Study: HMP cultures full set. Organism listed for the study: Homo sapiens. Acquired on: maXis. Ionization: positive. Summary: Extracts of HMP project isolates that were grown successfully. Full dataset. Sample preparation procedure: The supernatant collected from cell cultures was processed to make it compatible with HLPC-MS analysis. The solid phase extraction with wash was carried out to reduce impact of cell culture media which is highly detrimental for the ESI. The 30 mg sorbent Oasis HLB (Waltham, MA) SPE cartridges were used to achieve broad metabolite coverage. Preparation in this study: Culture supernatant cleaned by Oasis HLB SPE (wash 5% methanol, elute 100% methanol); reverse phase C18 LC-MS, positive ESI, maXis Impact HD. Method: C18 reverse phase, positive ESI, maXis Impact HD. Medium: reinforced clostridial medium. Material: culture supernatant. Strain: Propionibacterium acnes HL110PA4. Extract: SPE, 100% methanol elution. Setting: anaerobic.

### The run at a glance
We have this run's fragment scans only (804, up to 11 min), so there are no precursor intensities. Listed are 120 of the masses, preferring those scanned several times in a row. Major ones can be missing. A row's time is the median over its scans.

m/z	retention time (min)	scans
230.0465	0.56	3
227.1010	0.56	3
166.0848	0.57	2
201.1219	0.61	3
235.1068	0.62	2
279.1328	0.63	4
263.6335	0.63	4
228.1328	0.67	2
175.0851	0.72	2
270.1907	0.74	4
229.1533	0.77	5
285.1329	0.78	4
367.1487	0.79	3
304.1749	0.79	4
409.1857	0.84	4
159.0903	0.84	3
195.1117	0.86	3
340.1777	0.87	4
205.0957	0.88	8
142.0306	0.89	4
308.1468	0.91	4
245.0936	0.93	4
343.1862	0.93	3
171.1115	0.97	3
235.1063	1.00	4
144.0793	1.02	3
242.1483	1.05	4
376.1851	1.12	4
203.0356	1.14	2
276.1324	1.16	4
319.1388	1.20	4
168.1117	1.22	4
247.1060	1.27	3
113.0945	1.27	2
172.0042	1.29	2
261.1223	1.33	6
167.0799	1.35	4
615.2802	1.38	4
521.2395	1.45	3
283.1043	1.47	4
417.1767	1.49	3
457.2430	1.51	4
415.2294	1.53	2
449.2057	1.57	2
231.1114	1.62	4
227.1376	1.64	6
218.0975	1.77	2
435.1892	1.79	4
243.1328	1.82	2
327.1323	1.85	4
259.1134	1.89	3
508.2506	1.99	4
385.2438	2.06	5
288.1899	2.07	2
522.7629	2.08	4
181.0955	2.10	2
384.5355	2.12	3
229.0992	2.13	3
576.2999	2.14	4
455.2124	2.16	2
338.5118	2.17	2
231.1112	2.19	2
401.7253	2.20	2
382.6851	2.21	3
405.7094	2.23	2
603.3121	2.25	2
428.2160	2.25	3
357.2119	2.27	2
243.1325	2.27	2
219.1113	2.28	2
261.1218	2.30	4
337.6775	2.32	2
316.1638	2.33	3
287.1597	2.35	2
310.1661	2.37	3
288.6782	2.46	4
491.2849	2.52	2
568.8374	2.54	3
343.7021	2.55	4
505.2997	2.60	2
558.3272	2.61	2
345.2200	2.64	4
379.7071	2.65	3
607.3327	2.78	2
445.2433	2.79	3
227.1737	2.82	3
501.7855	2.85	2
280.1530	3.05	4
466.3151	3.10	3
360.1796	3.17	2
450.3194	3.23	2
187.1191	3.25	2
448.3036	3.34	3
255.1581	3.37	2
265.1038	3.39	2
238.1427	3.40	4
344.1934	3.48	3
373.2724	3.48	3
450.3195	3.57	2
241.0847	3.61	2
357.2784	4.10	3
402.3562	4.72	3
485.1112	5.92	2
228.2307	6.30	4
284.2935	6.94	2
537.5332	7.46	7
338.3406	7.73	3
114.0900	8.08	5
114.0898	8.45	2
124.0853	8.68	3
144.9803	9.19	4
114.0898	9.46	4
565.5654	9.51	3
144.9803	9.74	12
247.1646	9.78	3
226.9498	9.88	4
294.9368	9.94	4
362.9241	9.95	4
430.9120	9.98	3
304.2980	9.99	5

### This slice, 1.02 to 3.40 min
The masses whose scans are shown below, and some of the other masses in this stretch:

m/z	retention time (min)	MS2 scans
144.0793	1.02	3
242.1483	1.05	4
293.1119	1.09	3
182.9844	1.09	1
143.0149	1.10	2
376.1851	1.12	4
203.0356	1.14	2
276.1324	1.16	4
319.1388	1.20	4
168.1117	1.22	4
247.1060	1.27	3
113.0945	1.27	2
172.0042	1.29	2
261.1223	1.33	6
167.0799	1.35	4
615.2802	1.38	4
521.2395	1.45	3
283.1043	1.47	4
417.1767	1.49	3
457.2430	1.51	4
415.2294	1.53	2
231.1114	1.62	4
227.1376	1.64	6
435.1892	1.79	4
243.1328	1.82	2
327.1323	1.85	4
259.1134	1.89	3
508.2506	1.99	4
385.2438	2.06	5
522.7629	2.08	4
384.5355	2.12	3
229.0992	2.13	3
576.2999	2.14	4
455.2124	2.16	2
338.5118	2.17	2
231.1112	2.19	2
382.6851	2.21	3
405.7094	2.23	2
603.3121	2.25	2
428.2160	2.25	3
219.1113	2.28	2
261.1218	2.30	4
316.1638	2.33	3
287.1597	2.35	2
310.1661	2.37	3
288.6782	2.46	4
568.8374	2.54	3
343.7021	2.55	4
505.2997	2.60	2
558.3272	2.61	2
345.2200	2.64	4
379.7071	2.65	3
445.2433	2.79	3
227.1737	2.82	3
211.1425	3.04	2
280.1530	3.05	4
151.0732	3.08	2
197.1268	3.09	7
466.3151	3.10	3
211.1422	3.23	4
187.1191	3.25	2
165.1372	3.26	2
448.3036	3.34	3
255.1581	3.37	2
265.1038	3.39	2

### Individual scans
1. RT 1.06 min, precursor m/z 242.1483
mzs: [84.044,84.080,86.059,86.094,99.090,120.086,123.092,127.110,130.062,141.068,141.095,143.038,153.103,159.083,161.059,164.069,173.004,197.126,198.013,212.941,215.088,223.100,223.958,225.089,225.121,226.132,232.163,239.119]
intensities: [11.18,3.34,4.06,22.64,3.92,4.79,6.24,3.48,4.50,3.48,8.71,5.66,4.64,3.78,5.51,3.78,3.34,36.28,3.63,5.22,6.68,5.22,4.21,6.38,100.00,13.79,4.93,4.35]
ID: Ion C11H20N3O3+, likely [M+H]+ of C11H19N3O3; structure open. This scan alone may not settle the call. Confidence 0.77.
Assigned peaks: m/z 84.044 C4H6NO+; m/z 86.059 C4H8NO+; m/z 123.092 C7H11N2+; m/z 153.103 C8H13N2O+ loss of C3H7NO2; m/z 197.126 C10H17N2O2+ loss of CH3NO; m/z 225.121 C11H17N2O3+ loss of NH3

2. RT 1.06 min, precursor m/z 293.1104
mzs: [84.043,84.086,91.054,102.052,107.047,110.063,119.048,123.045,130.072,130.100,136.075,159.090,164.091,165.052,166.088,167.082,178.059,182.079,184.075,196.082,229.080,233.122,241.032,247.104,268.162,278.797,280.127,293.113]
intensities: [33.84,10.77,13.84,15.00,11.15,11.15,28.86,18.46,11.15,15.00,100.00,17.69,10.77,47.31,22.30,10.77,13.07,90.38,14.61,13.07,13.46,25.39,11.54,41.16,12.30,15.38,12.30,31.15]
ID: Precursor loses CH2O2 to 247.104. Fragments with one fitting formula: 123.045 C7H7O2+, 91.054 C7H7+. No formula scored well. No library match.

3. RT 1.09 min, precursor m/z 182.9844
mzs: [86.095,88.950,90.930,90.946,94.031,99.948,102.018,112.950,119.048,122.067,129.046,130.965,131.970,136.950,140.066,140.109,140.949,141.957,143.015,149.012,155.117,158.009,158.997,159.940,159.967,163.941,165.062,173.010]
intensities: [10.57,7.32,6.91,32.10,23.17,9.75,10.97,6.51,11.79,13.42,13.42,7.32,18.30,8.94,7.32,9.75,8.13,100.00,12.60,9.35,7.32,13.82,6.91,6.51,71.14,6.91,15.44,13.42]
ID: Reads as inorganic or metal-containing ion. This scan alone may not settle the call. Confidence 0.75.

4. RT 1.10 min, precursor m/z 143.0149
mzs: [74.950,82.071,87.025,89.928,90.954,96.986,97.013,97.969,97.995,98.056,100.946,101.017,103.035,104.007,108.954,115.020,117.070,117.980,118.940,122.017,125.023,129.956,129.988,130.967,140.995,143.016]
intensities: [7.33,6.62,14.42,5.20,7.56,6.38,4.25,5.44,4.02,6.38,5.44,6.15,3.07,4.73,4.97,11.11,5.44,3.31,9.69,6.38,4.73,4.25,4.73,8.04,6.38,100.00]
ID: Tentative composition C6H7O2S+. This scan alone may not settle the call.

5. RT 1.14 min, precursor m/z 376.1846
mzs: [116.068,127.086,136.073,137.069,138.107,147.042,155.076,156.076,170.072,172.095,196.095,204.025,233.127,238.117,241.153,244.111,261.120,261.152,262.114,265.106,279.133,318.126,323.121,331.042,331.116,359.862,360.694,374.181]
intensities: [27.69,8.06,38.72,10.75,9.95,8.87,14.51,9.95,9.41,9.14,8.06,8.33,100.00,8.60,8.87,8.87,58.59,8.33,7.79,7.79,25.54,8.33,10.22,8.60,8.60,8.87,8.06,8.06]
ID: [M+H]+ of C19H25N3O5; a weak lead is Pro-Tyr-Pro, O=C(NC(Cc1ccc(O)cc1)C(=O)N1CCCC1C(=O)O)C1CCCN1 or something close to it. This scan alone may not settle the call. Confidence 0.54.
Assigned peaks: m/z 127.086 C6H11N2O+; m/z 156.076 C6H10N3O2+; m/z 196.095 C10H14NO3+; m/z 233.127 C13H17N2O2+; m/z 238.117 C11H16N3O3+; m/z 241.153 C12H21N2O3+; m/z 244.111 C18H14N+; m/z 265.106 C14H17O5+; m/z 279.133 C14H19N2O4+ loss of C5H7NO

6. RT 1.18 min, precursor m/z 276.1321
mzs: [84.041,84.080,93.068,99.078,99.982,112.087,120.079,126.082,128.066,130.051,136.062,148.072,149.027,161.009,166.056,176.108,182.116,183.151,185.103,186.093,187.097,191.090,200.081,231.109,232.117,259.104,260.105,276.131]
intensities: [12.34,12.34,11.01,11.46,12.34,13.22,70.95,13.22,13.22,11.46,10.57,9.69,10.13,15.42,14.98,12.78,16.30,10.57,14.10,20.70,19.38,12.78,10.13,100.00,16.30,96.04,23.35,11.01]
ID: Tentative composition C12H19N3NaO3+. Confidence 0.57.
Assigned peaks: m/z 84.041 C2H7NNaO+; m/z 84.080 C5H10N+; m/z 112.087 C5H10N3+; m/z 120.079 C6H11NNa+; m/z 130.051 C8H6N2+•; m/z 136.062 C7H8N2O+•; m/z 176.108 C11H14NO+; m/z 182.116 C10H16NO2+ loss of C2H3N2NaO; m/z 185.103 C10H14N2Na+ loss of C2H5NO3; m/z 187.097 C10H14NNaO+•; m/z 231.109 C11H16N2NaO2+ loss of CH3NO; m/z 232.117 C11H17N2NaO2+•; m/z 259.104 C12H16N2NaO3+ loss of NH3; m/z 276.131 C12H19N3NaO3+ precursor

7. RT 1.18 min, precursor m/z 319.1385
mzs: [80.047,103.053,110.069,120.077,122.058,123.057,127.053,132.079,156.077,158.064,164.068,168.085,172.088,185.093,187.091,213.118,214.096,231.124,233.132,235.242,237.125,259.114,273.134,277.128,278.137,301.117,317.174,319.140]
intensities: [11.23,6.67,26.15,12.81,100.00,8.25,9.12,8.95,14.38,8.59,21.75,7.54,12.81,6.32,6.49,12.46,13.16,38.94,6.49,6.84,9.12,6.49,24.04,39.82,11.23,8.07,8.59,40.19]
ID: Ion C15H19N4O4+, likely [M+H]+ of C15H18N4O4; structure open. Confidence 0.85. Likely class: Carboxylic acids and derivatives.
Assigned peaks: m/z 120.077 C3H10N3O2+; m/z 127.053 C10H7+; m/z 156.077 C6H10N3O2+; m/z 164.068 C7H8N4O+•; m/z 214.096 C12H12N3O+; m/z 231.124 C12H15N4O+ loss of C3H4O3; m/z 273.134 C14H17N4O2+ loss of CH2O2; m/z 277.128 C13H17N4O3+ loss of C2H2O; m/z 278.137 C13H18N4O3+•; m/z 319.140 C15H19N4O4+ precursor
Possible structures for C15H18N4O4 [M+H]+ (probability): CC(=O)c1cccn1CCC(=O)NC(Cc1cnc[nH]1)C(=O)O (in silico): 0.17; none of these: 0.83

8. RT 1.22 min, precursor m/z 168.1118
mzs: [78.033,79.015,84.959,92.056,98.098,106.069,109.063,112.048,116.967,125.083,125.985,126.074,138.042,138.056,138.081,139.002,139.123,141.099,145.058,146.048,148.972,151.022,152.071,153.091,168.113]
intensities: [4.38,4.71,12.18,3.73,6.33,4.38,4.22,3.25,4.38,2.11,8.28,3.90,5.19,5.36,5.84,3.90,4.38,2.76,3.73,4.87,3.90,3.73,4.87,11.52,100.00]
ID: Tentative composition C8H14N3O+. This scan alone may not settle the call.

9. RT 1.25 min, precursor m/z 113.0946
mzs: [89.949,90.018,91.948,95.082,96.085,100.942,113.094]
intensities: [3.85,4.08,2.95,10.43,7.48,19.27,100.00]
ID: Tentative composition C7H13O+.

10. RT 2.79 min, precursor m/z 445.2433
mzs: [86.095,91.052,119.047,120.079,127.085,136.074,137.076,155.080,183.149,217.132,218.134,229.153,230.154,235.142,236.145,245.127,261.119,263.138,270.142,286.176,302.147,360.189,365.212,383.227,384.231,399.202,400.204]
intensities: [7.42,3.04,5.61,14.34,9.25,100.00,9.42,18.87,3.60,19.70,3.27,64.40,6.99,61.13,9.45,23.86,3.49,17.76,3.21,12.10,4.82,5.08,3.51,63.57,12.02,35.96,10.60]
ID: Precursor loses C2H6O to 399.202. Fragments with one fitting formula: 86.095 C5H12N+. No formula scored well. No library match.

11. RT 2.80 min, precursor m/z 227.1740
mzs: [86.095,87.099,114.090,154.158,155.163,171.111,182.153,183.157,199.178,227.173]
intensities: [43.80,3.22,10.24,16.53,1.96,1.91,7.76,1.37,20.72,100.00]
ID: Ion C12H23N2O2+, likely [M+H]+ of C12H22N2O2; structure open. This scan alone may not settle the call. Confidence 0.86.
Assigned peaks: m/z 86.095 C5H12N+; m/z 154.158 C10H20N+ loss of C2H3NO2; m/z 182.153 C11H20NO+ loss of CH3NO; m/z 227.173 C12H23N2O2+ precursor
Possible structures for C12H22N2O2 [M+H]+ (probability): Cyclo(L-leucyl-leucyl), CC(C)CC1NC(=O)C(CC(C)C)NC1=O: 0.24; Cyclo-(Leu-Ile), CCC(C)C1N=C(O)C(CC(C)C)N=C1O: 0.06; cyclo(L-isoleucyl-isoleucyl), CCC(C)C1NC(=O)C(C(C)CC)NC1=O: 0.05; 3,3,6,6-tetraethylpiperazine-2,5-dione, CCC1(CC)NC(=O)C(CC)(CC)NC1=O: 0.04; none of these: 0.61

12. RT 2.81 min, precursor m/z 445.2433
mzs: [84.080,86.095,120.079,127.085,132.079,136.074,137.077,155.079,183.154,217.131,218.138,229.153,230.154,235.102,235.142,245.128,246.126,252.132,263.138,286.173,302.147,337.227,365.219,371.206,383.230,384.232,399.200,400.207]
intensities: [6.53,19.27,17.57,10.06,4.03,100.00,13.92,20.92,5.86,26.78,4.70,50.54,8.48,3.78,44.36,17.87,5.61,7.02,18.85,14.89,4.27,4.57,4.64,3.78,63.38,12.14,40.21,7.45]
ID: Precursor loses C2H6O to 399.200. Fragments with one fitting formula: 86.095 C5H12N+, 84.080 C5H10N+. Often a marker: 86.095 (leucine or isoleucine immonium); isomers are possible. No formula scored well. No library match.

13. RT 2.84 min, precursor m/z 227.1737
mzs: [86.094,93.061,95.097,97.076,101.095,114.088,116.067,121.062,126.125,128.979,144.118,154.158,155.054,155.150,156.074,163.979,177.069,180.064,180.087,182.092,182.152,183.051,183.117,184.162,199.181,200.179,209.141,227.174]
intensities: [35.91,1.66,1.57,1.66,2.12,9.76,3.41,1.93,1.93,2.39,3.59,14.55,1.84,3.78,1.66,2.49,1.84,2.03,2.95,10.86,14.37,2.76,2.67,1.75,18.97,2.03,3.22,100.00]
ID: The ion is C12H23N2O2+. This scan alone may not settle the call.

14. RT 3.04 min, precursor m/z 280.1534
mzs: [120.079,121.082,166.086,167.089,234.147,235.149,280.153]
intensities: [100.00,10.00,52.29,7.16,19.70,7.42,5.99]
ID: The ion is C15H22NO4+. This scan alone may not settle the call.

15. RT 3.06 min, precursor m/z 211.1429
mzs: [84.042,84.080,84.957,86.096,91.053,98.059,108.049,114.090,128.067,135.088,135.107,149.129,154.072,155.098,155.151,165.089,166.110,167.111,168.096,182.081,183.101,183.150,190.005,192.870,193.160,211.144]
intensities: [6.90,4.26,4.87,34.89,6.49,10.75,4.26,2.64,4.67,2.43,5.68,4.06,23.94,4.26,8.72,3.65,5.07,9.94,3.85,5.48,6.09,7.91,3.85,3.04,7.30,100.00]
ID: [M+H]+ of C11H18N2O2; a weak lead is Cyclo(proline-leucine), CC(C)CC1NC(=O)C2CCCN2C1=O or something close to it.

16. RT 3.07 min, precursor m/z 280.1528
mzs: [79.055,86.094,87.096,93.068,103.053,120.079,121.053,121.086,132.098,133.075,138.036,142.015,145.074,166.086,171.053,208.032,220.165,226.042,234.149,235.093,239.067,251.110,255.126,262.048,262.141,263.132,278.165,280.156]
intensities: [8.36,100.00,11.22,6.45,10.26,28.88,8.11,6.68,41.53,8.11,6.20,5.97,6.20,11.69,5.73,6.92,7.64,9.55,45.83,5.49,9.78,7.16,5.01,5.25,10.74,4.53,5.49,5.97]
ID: Tentative composition C15H22NO4+. Much of the strong signal is not assigned to this ion.

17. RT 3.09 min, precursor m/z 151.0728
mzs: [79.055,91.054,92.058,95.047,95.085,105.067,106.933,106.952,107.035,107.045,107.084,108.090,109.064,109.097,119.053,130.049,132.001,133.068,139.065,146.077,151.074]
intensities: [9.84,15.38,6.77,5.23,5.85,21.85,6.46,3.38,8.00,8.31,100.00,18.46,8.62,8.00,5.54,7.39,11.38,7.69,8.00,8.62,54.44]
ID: Precursor loses CH2O2 to 105.067. Fragments with one fitting formula: 95.085 C7H11+, 79.055 C6H7+. No formula scored well. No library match.

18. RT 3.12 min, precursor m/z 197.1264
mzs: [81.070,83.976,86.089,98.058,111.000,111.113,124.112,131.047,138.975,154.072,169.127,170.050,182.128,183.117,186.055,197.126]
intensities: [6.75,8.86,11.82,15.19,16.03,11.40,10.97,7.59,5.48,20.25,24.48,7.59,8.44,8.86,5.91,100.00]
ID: Fragments with one fitting formula: 81.070 C6H9+. No formula scored well. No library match.

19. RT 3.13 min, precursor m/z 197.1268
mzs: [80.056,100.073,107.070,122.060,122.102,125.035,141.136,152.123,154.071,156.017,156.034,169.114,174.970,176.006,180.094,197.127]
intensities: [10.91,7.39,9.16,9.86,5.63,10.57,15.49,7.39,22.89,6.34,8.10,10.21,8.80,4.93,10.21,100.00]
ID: Tentative composition C10H17N2O2+. This scan alone may not settle the call.

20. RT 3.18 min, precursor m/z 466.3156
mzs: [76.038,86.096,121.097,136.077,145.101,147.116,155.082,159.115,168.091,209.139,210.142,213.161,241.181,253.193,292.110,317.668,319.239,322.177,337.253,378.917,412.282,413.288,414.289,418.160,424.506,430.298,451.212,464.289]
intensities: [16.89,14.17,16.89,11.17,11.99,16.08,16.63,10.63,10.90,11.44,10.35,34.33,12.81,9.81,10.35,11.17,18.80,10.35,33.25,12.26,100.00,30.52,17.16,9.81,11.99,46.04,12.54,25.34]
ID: The ion is C26H44NO6+.

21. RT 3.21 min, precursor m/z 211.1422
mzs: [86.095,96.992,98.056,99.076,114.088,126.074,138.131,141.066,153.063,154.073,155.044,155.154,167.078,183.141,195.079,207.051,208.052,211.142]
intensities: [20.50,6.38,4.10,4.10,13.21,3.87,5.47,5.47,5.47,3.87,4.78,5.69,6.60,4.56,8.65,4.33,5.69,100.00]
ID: The ion is C11H19N2O2+. This scan alone may not settle the call.

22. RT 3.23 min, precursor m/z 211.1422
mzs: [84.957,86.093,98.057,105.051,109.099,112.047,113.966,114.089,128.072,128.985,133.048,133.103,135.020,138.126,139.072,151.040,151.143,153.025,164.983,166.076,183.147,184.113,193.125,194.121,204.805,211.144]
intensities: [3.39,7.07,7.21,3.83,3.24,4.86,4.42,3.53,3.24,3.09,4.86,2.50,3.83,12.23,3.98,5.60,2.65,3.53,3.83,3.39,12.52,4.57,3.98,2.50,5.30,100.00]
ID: The ion is C11H19N2O2+. This scan alone may not settle the call.

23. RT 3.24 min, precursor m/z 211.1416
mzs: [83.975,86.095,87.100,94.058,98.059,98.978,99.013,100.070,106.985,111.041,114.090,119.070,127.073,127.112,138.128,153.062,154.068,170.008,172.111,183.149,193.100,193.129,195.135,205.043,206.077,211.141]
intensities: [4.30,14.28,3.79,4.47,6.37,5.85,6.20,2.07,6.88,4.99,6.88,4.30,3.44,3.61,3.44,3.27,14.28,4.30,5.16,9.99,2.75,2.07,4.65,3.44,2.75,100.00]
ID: No formula scored well. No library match.

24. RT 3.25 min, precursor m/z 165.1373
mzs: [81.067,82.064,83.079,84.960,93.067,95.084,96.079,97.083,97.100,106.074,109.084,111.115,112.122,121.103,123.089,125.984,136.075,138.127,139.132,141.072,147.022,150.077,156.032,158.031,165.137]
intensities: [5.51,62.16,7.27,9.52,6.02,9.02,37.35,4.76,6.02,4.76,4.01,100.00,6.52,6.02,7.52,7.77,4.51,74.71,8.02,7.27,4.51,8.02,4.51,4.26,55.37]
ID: Tentative composition C10H17N2+. This scan alone may not settle the call.

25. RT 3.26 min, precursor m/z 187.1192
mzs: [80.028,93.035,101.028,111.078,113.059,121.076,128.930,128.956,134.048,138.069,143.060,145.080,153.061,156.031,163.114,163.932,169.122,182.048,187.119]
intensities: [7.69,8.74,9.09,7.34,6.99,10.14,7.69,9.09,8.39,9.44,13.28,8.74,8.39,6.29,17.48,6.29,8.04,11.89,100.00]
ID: Tentative composition C10H16N2Na+. This ion alone may not settle the call.

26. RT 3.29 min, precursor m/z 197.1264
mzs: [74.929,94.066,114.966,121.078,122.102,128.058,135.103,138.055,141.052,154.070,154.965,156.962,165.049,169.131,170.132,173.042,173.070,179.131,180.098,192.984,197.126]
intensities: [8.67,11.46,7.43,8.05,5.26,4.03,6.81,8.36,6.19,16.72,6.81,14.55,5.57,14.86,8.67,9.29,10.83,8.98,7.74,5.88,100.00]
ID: Precursor loses CO to 169.131. No formula scored well. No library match.

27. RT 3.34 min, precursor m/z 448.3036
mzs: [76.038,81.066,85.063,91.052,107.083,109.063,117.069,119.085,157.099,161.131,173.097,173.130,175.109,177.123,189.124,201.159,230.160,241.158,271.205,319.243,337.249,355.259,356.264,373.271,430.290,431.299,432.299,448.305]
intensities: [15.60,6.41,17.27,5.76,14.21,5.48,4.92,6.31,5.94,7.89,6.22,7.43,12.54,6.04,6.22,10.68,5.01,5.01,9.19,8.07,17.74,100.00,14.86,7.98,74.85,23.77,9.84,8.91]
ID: The ion is C26H42NO5+. This scan alone may not settle the call. Confidence 0.93.
Assigned peaks: m/z 76.038 C2H6NO2+; m/z 117.069 C9H9+; m/z 119.085 C9H11+; m/z 161.131 C12H17+; m/z 173.097 C12H13O+; m/z 241.158 C17H21O+; m/z 271.205 C19H27O+; m/z 319.243 C24H31+; m/z 337.249 C24H33O+; m/z 355.259 C24H35O2+ loss of C2H7NO3; m/z 373.271 C24H37O3+ loss of C2H5NO2; m/z 431.299 C26H41NO4+•; m/z 448.305 C26H42NO5+ precursor

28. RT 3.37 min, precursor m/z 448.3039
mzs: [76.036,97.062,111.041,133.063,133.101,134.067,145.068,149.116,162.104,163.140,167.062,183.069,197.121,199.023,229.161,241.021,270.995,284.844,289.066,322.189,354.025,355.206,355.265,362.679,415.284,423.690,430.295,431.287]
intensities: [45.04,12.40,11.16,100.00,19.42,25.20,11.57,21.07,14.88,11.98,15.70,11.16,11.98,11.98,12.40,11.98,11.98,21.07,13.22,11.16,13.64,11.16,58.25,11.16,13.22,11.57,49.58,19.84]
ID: The ion is C26H42NO5+. This scan alone may not settle the call. Much of the strong signal is not assigned to this ion.

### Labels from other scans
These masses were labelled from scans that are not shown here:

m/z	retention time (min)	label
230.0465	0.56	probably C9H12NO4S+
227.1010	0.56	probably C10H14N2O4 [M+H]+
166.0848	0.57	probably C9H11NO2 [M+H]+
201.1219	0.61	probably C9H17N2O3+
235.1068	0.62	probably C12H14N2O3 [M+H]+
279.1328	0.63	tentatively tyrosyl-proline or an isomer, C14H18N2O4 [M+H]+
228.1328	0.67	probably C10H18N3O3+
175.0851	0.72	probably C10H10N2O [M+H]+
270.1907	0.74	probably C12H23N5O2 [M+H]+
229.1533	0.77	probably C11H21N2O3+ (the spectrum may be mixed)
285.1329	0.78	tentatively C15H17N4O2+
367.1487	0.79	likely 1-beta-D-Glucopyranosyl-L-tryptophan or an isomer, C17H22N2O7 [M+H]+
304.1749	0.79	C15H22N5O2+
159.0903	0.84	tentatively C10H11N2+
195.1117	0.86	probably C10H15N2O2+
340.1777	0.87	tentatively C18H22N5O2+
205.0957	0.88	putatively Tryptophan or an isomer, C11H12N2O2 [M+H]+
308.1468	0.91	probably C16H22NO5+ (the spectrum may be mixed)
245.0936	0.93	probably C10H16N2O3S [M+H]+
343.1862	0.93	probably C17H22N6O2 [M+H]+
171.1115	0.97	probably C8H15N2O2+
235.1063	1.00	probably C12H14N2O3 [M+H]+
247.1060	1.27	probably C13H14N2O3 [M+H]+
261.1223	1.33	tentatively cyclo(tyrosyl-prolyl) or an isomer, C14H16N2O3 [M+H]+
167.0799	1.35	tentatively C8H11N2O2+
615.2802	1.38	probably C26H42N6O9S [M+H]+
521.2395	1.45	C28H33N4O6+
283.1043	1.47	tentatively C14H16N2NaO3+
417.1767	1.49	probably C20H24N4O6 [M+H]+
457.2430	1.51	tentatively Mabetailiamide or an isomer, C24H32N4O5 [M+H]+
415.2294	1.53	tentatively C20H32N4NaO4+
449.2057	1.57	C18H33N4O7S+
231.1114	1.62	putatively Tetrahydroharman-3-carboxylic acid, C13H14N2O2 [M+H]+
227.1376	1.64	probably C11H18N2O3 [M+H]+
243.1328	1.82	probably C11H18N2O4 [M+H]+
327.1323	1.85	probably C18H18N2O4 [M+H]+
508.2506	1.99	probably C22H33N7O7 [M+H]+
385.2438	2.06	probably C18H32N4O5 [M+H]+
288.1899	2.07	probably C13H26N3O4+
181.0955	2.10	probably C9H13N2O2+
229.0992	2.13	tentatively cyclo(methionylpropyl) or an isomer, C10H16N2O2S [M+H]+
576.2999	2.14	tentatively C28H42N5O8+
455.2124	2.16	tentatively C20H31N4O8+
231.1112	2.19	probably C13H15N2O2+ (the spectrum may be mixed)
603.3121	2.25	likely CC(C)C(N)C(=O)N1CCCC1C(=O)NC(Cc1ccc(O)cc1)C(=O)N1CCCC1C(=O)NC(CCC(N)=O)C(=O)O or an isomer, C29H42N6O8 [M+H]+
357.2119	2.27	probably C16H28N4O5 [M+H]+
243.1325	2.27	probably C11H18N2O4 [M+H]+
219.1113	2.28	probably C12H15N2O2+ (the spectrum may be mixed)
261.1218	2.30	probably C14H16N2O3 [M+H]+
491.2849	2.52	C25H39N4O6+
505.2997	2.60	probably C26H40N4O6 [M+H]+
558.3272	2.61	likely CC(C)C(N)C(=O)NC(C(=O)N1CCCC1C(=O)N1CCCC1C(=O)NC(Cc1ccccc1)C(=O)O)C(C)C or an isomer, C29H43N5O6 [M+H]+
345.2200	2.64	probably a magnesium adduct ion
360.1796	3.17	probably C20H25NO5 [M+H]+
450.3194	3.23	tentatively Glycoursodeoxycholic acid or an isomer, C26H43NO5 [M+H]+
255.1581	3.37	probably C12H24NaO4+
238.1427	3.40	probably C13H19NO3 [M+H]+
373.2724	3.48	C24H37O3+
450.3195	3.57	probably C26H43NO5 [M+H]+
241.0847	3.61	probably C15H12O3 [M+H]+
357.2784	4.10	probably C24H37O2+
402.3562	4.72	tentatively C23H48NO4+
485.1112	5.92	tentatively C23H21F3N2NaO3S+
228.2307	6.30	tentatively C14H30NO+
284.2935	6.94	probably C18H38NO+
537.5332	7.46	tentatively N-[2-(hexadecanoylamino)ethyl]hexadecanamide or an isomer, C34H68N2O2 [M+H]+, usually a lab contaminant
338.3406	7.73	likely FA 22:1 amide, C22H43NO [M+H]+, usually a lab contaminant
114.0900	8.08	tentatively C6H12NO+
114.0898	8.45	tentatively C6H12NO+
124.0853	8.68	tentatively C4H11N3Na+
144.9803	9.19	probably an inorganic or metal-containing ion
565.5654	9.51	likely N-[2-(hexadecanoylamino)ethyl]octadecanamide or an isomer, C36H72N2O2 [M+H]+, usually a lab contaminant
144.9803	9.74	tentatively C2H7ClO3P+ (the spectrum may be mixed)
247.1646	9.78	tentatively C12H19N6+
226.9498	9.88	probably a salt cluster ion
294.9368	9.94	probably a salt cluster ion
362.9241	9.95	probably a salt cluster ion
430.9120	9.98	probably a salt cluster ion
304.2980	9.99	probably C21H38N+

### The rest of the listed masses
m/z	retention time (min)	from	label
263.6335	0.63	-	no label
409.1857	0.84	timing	probably [2M+H]+ of the molecule that gives 205.0957 (putatively Tryptophan or an isomer)
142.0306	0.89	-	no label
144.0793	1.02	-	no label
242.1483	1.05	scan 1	probably C11H19N3O3 [M+H]+
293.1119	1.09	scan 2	no label
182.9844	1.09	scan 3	probably an inorganic or metal-containing ion
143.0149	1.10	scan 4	tentatively C6H7O2S+
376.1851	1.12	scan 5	tentatively Pro-Tyr-Pro or an isomer, C19H25N3O5 [M+H]+
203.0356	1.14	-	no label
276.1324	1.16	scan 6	tentatively C12H19N3NaO3+
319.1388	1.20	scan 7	probably C15H18N4O4 [M+H]+
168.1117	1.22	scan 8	tentatively C8H14N3O+
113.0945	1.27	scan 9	tentatively C7H13O+
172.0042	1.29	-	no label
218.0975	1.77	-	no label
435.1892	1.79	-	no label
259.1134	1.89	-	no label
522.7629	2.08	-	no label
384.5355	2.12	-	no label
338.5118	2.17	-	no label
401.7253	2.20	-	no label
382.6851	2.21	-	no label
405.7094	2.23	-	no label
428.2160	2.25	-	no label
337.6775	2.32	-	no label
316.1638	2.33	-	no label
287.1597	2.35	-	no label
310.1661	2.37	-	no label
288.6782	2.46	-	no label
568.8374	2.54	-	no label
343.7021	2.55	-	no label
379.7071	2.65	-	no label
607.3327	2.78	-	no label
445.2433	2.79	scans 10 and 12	no label
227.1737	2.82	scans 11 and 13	probably C12H22N2O2 [M+H]+
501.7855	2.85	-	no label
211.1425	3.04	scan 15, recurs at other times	tentatively Cyclo(proline-leucine) or an isomer, C11H18N2O2 [M+H]+ (perhaps background, or a peak's tail)
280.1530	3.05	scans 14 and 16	probably C15H22NO4+
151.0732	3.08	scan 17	no label
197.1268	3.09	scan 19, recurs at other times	tentatively C10H17N2O2+ (perhaps background, or a peak's tail)
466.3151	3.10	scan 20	probably C26H44NO6+
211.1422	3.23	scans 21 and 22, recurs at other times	probably C11H19N2O2+ (perhaps background, or a peak's tail)
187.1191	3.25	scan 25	tentatively C10H16N2Na+
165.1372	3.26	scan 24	tentatively C10H17N2+
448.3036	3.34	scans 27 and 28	probably C26H42NO5+
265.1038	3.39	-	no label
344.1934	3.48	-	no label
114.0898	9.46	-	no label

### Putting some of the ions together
- At 0.88 min, 2 masses probably come from one molecule, putatively Tryptophan or an isomer (C11H12N2O2): 205.0957 [M+H]+ and 409.1857 [2M+H]+.